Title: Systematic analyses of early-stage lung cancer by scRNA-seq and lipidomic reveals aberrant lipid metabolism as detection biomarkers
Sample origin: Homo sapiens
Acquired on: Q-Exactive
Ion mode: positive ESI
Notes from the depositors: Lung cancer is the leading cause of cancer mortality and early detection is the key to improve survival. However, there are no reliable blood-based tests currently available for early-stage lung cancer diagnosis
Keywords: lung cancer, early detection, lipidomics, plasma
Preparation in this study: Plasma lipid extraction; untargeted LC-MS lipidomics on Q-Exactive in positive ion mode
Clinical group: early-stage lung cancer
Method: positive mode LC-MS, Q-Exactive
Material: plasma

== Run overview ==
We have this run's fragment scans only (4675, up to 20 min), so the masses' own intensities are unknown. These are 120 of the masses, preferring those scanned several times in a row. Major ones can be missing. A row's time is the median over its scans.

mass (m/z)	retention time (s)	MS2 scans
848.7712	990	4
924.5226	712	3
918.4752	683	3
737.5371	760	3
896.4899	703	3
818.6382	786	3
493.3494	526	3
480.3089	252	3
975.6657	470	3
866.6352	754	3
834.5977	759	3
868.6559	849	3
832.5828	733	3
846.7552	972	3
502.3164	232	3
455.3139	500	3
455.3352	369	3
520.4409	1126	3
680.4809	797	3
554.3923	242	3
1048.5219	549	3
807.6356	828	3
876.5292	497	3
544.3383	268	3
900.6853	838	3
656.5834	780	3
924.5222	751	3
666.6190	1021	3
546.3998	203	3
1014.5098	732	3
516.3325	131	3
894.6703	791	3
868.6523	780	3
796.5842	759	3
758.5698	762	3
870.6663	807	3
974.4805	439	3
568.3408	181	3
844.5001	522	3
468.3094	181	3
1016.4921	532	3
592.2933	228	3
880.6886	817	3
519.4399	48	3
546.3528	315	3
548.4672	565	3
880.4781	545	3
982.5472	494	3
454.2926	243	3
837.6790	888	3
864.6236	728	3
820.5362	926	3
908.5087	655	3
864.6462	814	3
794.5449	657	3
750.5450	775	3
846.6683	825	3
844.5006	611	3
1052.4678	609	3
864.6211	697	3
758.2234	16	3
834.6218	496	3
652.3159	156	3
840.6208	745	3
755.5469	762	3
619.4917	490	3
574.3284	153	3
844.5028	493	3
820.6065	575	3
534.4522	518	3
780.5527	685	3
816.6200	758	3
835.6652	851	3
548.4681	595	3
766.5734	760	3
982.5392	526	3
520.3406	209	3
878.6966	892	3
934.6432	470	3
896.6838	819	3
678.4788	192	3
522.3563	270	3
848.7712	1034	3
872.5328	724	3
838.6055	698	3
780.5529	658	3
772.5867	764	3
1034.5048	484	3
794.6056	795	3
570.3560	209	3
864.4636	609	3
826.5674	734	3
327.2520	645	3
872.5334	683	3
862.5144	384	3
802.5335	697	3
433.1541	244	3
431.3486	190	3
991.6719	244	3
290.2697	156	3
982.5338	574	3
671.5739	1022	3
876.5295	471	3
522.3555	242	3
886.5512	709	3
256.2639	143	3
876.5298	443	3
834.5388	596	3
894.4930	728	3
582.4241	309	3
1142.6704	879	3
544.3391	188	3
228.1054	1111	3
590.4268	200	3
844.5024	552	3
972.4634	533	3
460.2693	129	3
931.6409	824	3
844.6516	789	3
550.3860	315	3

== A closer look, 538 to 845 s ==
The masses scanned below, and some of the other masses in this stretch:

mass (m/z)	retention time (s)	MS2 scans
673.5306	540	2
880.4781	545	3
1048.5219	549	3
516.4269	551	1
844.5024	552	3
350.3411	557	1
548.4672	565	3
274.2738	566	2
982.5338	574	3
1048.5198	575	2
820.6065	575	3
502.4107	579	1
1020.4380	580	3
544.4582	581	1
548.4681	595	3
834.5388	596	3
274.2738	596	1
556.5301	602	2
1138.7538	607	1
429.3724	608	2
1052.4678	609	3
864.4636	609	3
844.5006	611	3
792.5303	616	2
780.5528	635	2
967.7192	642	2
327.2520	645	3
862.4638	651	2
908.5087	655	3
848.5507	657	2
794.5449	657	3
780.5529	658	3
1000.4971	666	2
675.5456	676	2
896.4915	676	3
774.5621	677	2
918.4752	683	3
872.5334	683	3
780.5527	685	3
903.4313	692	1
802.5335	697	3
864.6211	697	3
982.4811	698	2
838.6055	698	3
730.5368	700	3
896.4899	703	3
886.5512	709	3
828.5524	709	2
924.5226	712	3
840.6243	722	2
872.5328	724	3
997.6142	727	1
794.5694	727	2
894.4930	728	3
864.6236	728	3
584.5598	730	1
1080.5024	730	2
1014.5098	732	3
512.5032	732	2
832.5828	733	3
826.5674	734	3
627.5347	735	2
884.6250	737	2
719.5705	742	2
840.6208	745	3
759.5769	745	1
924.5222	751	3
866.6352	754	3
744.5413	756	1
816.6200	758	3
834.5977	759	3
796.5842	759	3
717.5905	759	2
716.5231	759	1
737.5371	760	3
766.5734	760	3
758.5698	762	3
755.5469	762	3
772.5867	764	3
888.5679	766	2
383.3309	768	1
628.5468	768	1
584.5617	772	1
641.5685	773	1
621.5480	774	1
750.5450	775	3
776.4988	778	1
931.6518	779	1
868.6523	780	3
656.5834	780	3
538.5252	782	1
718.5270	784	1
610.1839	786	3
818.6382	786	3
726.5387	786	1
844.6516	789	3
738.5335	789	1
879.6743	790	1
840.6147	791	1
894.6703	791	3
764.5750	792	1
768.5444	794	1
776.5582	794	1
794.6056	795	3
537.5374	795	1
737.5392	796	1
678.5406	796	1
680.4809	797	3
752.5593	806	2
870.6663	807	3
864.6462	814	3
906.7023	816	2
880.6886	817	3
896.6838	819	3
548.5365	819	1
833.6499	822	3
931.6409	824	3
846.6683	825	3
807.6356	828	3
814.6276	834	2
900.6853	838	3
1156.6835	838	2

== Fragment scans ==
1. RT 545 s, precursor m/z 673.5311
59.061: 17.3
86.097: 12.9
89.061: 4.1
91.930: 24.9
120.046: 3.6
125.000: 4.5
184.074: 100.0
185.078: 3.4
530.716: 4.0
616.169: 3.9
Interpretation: Fragments are those of a sphingomyelin. Mass fits SM 32:2;O2, C37H73N2O6P, as [M+H]+.
Peaks:
- m/z 184.074 C5H15NO4P+
- m/z 125.000 C2H6O4P+
- m/z 86.097 C5H12N+
- m/z 59.061 C2H7N2+

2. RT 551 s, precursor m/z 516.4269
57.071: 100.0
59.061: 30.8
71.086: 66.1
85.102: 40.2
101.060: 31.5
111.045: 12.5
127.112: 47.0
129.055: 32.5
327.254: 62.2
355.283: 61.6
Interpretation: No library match. No confident formula. By mass alone: 85.102 C6H13+, 71.086 C5H11+, 59.061 C2H7N2+, 57.071 C4H9+.

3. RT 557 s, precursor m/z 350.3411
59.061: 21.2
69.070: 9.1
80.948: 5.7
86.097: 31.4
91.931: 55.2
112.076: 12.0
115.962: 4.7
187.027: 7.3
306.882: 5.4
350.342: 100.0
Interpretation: Best ion formula, uncertain: C23H44NO+.

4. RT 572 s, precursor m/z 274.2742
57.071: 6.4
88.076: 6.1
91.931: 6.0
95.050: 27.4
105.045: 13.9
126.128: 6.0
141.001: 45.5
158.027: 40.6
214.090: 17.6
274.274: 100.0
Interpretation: The ion is C16H36NO2+.

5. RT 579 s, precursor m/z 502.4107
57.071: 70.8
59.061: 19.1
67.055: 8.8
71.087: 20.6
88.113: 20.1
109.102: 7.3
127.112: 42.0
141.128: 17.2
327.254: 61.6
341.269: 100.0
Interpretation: The ion is C28H56NO6+. Estimated probability 1.00.
Peaks:
- m/z 341.269 C20H37O4+
- m/z 327.254 C19H35O4+
- m/z 141.128 C9H17O+
- m/z 127.112 C8H15O+
- m/z 109.102 C8H13+
- m/z 71.087 C5H11+
- m/z 67.055 C5H7+
- m/z 57.071 C4H9+

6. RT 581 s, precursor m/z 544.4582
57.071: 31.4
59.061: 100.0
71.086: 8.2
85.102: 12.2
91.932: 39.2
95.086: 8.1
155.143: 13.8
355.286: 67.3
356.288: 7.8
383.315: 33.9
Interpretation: The ion is C31H62NO6+. Estimated probability 1.00.
Peaks:
- m/z 383.315 C23H43O4+
- m/z 355.286 C21H39O4+
- m/z 155.143 C10H19O+
- m/z 95.086 C7H11+
- m/z 85.102 C6H13+
- m/z 71.086 C5H11+
- m/z 57.071 C4H9+

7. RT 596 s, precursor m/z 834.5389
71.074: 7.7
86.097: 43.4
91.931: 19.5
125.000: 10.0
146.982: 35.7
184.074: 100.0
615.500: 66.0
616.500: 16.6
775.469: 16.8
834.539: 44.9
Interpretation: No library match. No confident formula. Mass differences fit C3H9N to 775.469. By mass alone: 86.097 C5H12N+.

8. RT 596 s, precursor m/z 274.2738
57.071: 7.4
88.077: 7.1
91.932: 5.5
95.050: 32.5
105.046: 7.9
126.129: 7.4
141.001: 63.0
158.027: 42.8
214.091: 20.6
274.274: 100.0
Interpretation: The ion is C16H36NO2+.

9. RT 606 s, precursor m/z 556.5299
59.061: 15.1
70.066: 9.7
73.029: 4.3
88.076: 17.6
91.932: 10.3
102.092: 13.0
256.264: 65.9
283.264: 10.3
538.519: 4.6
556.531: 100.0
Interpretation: Best ion formula, uncertain: C34H70NO4+. Estimated probability 0.75.
Peaks:
- m/z 556.531 C34H70NO4+ (precursor)
- m/z 538.519 C34H68NO3+ (loss of H2O)
- m/z 283.264 C18H35O2+
- m/z 256.264 C16H34NO+
- m/z 73.029 C3H5O2+

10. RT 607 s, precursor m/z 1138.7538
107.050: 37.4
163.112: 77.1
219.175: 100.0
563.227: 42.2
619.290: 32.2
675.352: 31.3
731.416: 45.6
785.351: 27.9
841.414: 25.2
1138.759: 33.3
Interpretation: Best ion formula, uncertain: C69H104NO12+. Estimated probability 0.69.
Peaks:
- m/z 1138.759 C69H104NO12+ (precursor)
- m/z 841.414 C49H61O12+
- m/z 785.351 C45H53O12+
- m/z 731.416 C44H59O9+
- m/z 675.352 C40H51O9+
- m/z 219.175 C15H23O+
- m/z 163.112 C11H15O+
- m/z 107.050 C7H7O+
Structure candidates for C69H100O12 [M+NH4]+, most likely first:
- CC(C)(C)c1cc(CCC(=O)OCC(COC(=O)CCc2cc(C(C)(C)C)c(O)c(C(C)(C)C)c2)(COC(=O)CCc2cc(C(C)(C)C)c(O)c(C(C)(C)C)c2)COC(=O)CCc2cc(C(C)(C)C)c(O)c(C(C)(C)C)c2)ccc1O, p=23%
- CC(C)(C)c1cc(CCC(=O)OC(OC(=O)CCc2cc(C(C)(C)C)c(O)c(C(C)(C)C)c2)(OC(=O)CCc2cc(C(C)(C)C)c(O)c(C(C)(C)C)c2)OC(=O)CCc2cc(C(C)(C)C)c(O)c(C(C)(C)C)c2)cc(C(C)(C)C)c1O, p=8%
- none of these, p=69%

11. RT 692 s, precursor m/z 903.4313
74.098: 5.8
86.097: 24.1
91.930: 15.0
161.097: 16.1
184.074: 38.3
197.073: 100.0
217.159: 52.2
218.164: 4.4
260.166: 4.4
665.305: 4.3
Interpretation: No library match. No confident formula. By mass alone: 86.097 C5H12N+, 74.098 C4H12N+.

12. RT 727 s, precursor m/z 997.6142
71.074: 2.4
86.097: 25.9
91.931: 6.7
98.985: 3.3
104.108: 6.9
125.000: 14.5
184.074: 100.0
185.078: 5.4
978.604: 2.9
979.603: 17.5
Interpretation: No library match. No confident formula. Mass differences fit H2O to 979.603. By mass alone: 104.108 C5H14NO+, 86.097 C5H12N+.

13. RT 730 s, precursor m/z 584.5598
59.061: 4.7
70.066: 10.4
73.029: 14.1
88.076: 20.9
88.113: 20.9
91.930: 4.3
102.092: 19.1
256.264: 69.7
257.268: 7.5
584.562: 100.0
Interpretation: Best ion formula, uncertain: C36H74NO4+. Estimated probability 0.82.
Peaks:
- m/z 584.562 C36H74NO4+ (precursor)
- m/z 256.264 C16H34NO+
- m/z 73.029 C3H5O2+

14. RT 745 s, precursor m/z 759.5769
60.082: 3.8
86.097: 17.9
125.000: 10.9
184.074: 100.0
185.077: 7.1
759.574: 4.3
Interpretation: Likely the lipid PC 34:2 (C42H80NO8P, [M+H]+). The selected precursor is its M+1 isotope peak. Estimated probability 0.85.

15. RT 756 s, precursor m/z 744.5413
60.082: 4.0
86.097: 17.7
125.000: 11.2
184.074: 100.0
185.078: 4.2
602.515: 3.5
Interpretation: Best ion formula, uncertain: C41H77NO8P+. The selected precursor is its M+2 isotope peak. Estimated probability 0.58.

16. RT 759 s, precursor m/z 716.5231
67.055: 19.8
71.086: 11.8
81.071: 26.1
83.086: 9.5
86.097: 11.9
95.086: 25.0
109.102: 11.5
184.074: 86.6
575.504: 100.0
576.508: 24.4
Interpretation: Best ion formula, uncertain: C39H75NO8P+. This scan alone may not settle the call. Estimated probability 0.89.
Peaks:
- m/z 575.504 C37H67O4+
- m/z 184.074 C5H15NO4P+
- m/z 109.102 C8H13+
- m/z 95.086 C7H11+
- m/z 86.097 C5H12N+
- m/z 83.086 C6H11+
- m/z 81.071 C6H9+
- m/z 71.086 C5H11+
- m/z 67.055 C5H7+

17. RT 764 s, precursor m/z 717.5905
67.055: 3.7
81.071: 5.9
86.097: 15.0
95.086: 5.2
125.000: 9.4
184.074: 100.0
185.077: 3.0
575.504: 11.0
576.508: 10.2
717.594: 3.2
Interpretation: sphingomyelin; SM 35:1;O2; C40H81N2O6P; [M+H]+.
Peaks:
- m/z 717.594 C40H82N2O6P+ (precursor)
- m/z 184.074 C5H15NO4P+
- m/z 125.000 C2H6O4P+
- m/z 95.086 C7H11+
- m/z 86.097 C5H12N+
- m/z 81.071 C6H9+

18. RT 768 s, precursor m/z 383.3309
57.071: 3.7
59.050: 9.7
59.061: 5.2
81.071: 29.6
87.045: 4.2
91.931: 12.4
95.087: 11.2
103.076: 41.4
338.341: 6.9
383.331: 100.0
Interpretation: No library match. No confident formula. By mass alone: 95.087 C7H11+, 87.045 C4H7O2+, 81.071 C6H9+, 59.061 C2H7N2+, 59.050 C3H7O+, 57.071 C4H9+.

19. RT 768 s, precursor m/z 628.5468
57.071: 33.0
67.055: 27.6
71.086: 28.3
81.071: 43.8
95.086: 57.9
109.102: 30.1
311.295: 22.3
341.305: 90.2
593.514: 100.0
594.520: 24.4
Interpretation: Best ion formula, uncertain: C37H74NO6+.
Peaks:
- m/z 593.514 C37H69O5+ (loss of H2O + NH3)
- m/z 341.305 C21H41O3+
- m/z 311.295 C20H39O2+
- m/z 109.102 C8H13+
- m/z 95.086 C7H11+
- m/z 81.071 C6H9+
- m/z 71.086 C5H11+
- m/z 67.055 C5H7+
- m/z 57.071 C4H9+

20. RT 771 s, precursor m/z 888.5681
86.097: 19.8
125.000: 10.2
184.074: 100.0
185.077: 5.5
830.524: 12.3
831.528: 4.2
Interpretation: Best ion formula, uncertain: C50H83NO10P+. This scan alone may not settle the call. Estimated probability 0.51.
Peaks:
- m/z 184.074 C5H15NO4P+
- m/z 125.000 C2H6O4P+
- m/z 86.097 C5H12N+

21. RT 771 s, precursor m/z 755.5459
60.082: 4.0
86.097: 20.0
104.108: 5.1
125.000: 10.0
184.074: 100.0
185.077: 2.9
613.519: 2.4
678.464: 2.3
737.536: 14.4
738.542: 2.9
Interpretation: Elutes with scan 17, and the two masses fit one molecule, C40H81N2O6P, as [M+H]+ there and [M+K]+ here. Going by this scan only: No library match. No confident formula. Mass differences fit H2O to 737.536. By mass alone: 104.108 C5H14NO+, 86.097 C5H12N+.

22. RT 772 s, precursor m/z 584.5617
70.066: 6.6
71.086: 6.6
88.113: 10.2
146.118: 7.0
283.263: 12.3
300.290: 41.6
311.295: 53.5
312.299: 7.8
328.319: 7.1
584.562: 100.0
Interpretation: Ion C36H74NO4+, likely [M+H]+ of C36H73NO4; structure open. Estimated probability 0.80.
Peaks:
- m/z 584.562 C36H74NO4+ (precursor)
- m/z 311.295 C20H39O2+
- m/z 300.290 C18H38NO2+
- m/z 283.263 C18H35O2+
- m/z 146.118 C7H16NO2+
- m/z 88.113 C5H14N+
- m/z 71.086 C5H11+
- m/z 70.066 C4H8N+

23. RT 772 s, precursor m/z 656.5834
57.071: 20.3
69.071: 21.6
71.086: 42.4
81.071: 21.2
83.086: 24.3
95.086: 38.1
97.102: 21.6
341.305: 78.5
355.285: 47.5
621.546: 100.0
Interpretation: Best ion formula, uncertain: C39H78NO6+.
Peaks:
- m/z 621.546 C39H73O5+ (loss of H2O + NH3)
- m/z 355.285 C21H39O4+
- m/z 341.305 C21H41O3+
- m/z 97.102 C7H13+
- m/z 95.086 C7H11+
- m/z 83.086 C6H11+
- m/z 81.071 C6H9+
- m/z 71.086 C5H11+
- m/z 69.071 C5H9+
- m/z 57.071 C4H9+

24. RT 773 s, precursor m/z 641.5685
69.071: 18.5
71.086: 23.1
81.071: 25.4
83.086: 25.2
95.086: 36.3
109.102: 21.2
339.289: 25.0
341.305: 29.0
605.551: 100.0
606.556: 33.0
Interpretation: Best ion formula, uncertain: C39H77O6+.
Peaks:
- m/z 605.551 C39H73O4+ (loss of 2 H2O)
- m/z 341.305 C21H41O3+
- m/z 339.289 C21H39O3+
- m/z 109.102 C8H13+
- m/z 95.086 C7H11+
- m/z 83.086 C6H11+
- m/z 81.071 C6H9+
- m/z 71.086 C5H11+
- m/z 69.071 C5H9+

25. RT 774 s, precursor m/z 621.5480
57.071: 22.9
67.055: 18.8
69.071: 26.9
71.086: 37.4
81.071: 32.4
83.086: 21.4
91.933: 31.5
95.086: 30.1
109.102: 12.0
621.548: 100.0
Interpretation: Best ion formula, uncertain: C39H73O5+.
Peaks:
- m/z 621.548 C39H73O5+ (precursor)
- m/z 109.102 C8H13+
- m/z 95.086 C7H11+
- m/z 83.086 C6H11+
- m/z 81.071 C6H9+
- m/z 71.086 C5H11+
- m/z 69.071 C5H9+
- m/z 67.055 C5H7+
- m/z 57.071 C4H9+

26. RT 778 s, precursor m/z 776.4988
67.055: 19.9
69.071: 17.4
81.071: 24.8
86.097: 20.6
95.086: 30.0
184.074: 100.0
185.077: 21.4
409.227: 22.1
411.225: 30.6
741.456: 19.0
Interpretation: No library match. No confident formula. By mass alone: 95.086 C7H11+, 86.097 C5H12N+, 81.071 C6H9+, 69.071 C5H9+, 67.055 C5H7+.

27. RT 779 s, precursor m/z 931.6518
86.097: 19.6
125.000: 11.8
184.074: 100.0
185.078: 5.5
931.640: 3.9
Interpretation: Best ion formula, uncertain: C53H92N2O9P+. Estimated probability 0.66.
Peaks:
- m/z 184.074 C5H15NO4P+
- m/z 125.000 C2H6O4P+
- m/z 86.097 C5H12N+

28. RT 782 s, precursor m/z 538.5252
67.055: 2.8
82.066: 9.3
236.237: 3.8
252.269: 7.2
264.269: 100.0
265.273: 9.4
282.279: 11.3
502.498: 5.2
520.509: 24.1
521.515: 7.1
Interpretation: A weak lead: Cer 34:1;O2, C34H67NO3, [M+H]+. Estimated probability 0.59.
Peaks:
- m/z 520.509 C34H66NO2+ (loss of H2O)
- m/z 502.498 C34H64NO+ (loss of 2 H2O)
- m/z 282.279 C18H36NO+
- m/z 264.269 C18H34N+
- m/z 252.269 C17H34N+
- m/z 82.066 C5H8N+

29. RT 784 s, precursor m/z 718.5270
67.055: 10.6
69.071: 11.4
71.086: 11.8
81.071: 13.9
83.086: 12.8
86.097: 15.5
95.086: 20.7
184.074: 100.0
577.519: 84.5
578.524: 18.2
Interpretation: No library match. No confident formula. By mass alone: 95.086 C7H11+, 86.097 C5H12N+, 83.086 C6H11+, 81.071 C6H9+, 71.086 C5H11+, 69.071 C5H9+, 67.055 C5H7+.

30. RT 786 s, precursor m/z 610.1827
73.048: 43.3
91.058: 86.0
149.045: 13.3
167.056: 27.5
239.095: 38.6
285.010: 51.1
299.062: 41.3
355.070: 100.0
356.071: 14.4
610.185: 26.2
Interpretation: Reads as siloxane background ion. Estimated probability 0.95.

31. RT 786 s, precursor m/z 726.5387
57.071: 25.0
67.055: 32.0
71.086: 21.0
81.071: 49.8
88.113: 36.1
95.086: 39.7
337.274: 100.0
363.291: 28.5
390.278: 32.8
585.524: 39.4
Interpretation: Likely the lipid PE O-36:4 (C41H76NO7P, [M+H]+). Estimated probability 0.87.
Peaks:
- m/z 585.524 C39H69O3+
- m/z 363.291 C23H39O3+
- m/z 337.274 C21H37O3+
- m/z 95.086 C7H11+
- m/z 88.113 C5H14N+
- m/z 81.071 C6H9+
- m/z 71.086 C5H11+
- m/z 67.055 C5H7+
- m/z 57.071 C4H9+

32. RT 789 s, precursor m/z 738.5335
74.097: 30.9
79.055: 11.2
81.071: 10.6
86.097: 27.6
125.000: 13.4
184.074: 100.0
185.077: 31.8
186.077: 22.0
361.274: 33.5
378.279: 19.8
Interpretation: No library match. No confident formula. By mass alone: 86.097 C5H12N+, 81.071 C6H9+, 79.055 C6H7+, 74.097 C4H12N+.

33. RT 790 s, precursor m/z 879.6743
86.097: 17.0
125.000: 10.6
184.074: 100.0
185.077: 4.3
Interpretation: Best ion formula, uncertain: C51H93NO8P+. The selected precursor is its M+1 isotope peak. Estimated probability 0.52.

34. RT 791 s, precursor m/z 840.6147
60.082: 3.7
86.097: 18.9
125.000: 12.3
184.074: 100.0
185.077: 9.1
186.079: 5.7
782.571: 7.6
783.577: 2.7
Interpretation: Best ion formula, uncertain: C47H87NO9P+. Estimated probability 0.50.
Peaks:
- m/z 782.571 C44H81NO8P+ (loss of C3H6O)
- m/z 184.074 C5H15NO4P+
- m/z 125.000 C2H6O4P+
- m/z 86.097 C5H12N+

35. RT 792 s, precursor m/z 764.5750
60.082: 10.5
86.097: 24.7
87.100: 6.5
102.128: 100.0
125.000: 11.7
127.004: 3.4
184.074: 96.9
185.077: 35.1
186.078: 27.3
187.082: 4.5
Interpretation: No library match. No confident formula. By mass alone: 102.128 C6H16N+, 86.097 C5H12N+, 60.082 C3H10N+.

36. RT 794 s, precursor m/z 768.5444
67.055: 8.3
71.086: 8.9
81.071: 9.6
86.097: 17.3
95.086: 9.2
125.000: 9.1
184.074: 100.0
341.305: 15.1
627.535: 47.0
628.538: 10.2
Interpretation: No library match. No confident formula. By mass alone: 95.086 C7H11+, 86.097 C5H12N+, 81.071 C6H9+, 71.086 C5H11+, 67.055 C5H7+.

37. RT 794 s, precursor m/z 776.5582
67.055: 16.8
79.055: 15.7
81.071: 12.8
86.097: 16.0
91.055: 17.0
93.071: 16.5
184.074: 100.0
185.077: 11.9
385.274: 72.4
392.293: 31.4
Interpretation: Best ion formula, uncertain: C45H79NO7P+. Estimated probability 0.85.
Peaks:
- m/z 392.293 C20H43NO4P+
- m/z 184.074 C5H15NO4P+
- m/z 93.071 C7H9+
- m/z 91.055 C7H7+
- m/z 86.097 C5H12N+
- m/z 81.071 C6H9+
- m/z 79.055 C6H7+
- m/z 67.055 C5H7+

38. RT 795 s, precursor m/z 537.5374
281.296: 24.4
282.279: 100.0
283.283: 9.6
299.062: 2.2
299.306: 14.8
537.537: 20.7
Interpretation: Tentatively N-[2-(hexadecanoylamino)ethyl]hexadecanamide, CCCCCCCCCCCCCCCC(=O)NCCNC(=O)CCCCCCCCCCCCCCC or a related isomer (C34H68N2O2, [M+H]+). Estimated probability 0.68.
Peaks:
- m/z 537.537 C34H69N2O2+ (precursor)
- m/z 299.306 C18H39N2O+
- m/z 282.279 C18H36NO+
- m/z 281.296 C18H37N2+

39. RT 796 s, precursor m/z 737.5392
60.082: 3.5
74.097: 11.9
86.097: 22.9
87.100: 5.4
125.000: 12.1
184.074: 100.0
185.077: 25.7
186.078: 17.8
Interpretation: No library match. No confident formula. By mass alone: 86.097 C5H12N+, 74.097 C4H12N+.

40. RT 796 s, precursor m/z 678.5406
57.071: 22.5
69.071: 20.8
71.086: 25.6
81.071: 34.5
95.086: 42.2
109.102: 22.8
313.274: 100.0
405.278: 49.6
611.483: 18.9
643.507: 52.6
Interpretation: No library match. Ranked ion formulas (unconfirmed): C44H72NO4+ 0.11. Mass differences fit H2O + NH3 to 643.507. By mass alone: 109.102 C8H13+, 95.086 C7H11+, 81.071 C6H9+, 71.086 C5H11+, 69.071 C5H9+, 57.071 C4H9+.

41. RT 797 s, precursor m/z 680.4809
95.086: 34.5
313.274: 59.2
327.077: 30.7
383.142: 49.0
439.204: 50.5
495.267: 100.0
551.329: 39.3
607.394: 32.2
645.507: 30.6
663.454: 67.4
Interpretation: Best ion formula, uncertain: C42H67NO4P+. Estimated probability 0.56.
Peaks:
- m/z 663.454 C42H64O4P+ (loss of NH3)
- m/z 607.394 C38H56O4P+ (loss of C4H11N)
- m/z 551.329 C34H48O4P+
- m/z 495.267 C30H40O4P+
- m/z 439.204 C26H32O4P+
- m/z 383.142 C22H24O4P+
- m/z 327.077 C18H16O4P+
- m/z 95.086 C7H11+

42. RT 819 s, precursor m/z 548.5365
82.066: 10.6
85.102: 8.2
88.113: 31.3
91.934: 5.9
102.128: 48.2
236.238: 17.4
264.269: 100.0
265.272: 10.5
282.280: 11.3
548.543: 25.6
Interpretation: Likely the lipid Cer 36:1;O2 (C36H71NO3, [M+H-H2O]+). Estimated probability 0.70.
Peaks:
- m/z 548.543 C36H70NO2+ (precursor)
- m/z 282.280 C18H36NO+
- m/z 264.269 C18H34N+
- m/z 236.238 C16H30N+
- m/z 102.128 C6H16N+
- m/z 88.113 C5H14N+
- m/z 85.102 C6H13+
- m/z 82.066 C5H8N+

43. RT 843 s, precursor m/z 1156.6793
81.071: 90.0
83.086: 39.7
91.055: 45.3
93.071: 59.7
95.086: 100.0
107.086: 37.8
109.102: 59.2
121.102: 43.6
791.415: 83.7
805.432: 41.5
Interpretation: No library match. No confident formula. By mass alone: 121.102 C9H13+, 109.102 C8H13+, 107.086 C8H11+, 95.086 C7H11+, 93.071 C7H9+, 91.055 C7H7+, 83.086 C6H11+, 81.071 C6H9+. Often a marker: 91.055 (benzyl or tropylium); isomers are possible.

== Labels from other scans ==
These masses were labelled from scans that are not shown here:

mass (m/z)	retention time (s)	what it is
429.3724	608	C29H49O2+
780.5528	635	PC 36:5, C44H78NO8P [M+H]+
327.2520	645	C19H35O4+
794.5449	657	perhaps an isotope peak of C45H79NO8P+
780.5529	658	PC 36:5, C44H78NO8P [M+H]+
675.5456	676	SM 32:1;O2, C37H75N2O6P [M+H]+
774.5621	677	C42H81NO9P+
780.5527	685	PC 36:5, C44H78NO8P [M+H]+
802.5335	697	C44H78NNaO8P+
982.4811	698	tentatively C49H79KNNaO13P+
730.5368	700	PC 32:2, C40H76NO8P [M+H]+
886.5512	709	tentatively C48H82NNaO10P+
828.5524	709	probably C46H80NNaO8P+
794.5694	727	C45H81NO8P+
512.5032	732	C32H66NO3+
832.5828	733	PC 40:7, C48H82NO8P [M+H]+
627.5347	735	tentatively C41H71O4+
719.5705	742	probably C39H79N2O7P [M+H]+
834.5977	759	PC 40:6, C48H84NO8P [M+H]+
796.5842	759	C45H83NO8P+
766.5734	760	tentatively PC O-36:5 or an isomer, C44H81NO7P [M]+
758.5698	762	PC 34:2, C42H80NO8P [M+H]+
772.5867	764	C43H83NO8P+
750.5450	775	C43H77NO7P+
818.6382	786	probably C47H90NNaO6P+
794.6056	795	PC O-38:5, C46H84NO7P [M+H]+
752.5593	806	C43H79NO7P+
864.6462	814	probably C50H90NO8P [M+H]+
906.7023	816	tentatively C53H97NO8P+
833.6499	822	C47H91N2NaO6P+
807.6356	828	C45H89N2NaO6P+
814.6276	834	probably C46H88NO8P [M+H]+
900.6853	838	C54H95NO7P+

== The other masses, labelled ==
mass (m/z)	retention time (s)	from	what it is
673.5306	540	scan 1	SM 32:2;O2, C37H73N2O6P [M+H]+
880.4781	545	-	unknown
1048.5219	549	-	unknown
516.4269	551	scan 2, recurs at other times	unknown (perhaps background, or a peak's tail)
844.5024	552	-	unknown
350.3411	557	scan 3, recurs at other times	tentatively C23H44NO+ (perhaps background, or a peak's tail)
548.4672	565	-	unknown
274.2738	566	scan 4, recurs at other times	probably C16H36NO2+ (perhaps background, or a peak's tail)
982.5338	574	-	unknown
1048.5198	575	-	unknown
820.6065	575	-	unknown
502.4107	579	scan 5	C28H56NO6+
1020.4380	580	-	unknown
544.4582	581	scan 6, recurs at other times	C31H62NO6+ (perhaps background, or a peak's tail)
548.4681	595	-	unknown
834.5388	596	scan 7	unknown
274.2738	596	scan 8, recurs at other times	probably C16H36NO2+ (perhaps background, or a peak's tail)
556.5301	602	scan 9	tentatively C34H70NO4+
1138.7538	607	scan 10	tentatively C69H104NO12+
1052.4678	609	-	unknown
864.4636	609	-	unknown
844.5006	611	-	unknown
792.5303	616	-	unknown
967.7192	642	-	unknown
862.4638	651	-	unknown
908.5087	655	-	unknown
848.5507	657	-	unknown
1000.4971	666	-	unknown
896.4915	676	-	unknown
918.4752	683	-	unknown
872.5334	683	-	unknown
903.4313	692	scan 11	unknown
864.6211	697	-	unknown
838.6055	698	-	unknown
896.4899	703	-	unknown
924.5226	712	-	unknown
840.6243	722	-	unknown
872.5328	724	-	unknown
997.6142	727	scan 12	unknown
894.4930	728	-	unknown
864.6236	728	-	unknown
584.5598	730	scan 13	tentatively C36H74NO4+
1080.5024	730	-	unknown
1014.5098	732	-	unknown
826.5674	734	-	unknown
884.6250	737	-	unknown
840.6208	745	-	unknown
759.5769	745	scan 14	perhaps an isotope peak of C42H81NO8P+
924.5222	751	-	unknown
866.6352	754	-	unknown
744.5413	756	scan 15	perhaps an isotope peak of C41H77NO8P+
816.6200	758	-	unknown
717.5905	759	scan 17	SM 35:1;O2, C40H81N2O6P [M+H]+
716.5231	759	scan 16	tentatively C39H75NO8P+
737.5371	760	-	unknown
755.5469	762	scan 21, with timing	probably [M+K]+ of the molecule that gives 717.5905 (SM 35:1;O2)
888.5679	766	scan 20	tentatively C50H83NO10P+
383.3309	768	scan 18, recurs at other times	unknown (perhaps background, or a peak's tail)
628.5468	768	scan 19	tentatively C37H74NO6+
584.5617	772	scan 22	probably C36H73NO4 [M+H]+
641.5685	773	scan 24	tentatively C39H77O6+
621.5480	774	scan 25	tentatively C39H73O5+
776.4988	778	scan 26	unknown
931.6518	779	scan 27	tentatively C53H92N2O9P+
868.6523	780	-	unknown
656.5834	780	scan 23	tentatively C39H78NO6+
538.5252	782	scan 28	tentatively Cer 34:1;O2, C34H67NO3 [M+H]+
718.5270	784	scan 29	unknown
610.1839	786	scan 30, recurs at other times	probably a siloxane background ion (perhaps background, or a peak's tail)
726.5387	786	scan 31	likely PE O-36:4, C41H76NO7P [M+H]+
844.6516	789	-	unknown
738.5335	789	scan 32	unknown
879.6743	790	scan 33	perhaps an isotope peak of C51H93NO8P+
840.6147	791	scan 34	tentatively C47H87NO9P+
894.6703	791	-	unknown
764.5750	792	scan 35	unknown
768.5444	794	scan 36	unknown
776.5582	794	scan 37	tentatively C45H79NO7P+
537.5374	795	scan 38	tentatively N-[2-(hexadecanoylamino)ethyl]hexadecanamide or an isomer, C34H68N2O2 [M+H]+, usually a lab contaminant
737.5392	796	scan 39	unknown
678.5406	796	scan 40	unknown
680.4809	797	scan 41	tentatively C42H67NO4P+
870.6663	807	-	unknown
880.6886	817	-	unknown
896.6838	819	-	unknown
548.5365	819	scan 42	likely Cer 36:1;O2, C36H71NO3 [M+H-H2O]+
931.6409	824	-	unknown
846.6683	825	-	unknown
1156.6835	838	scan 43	unknown

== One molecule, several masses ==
- At 759 s, 2 masses probably come from one molecule, SM 35:1;O2 (C40H81N2O6P): 717.5905 [M+H]+ and 755.5469 [M+K]+.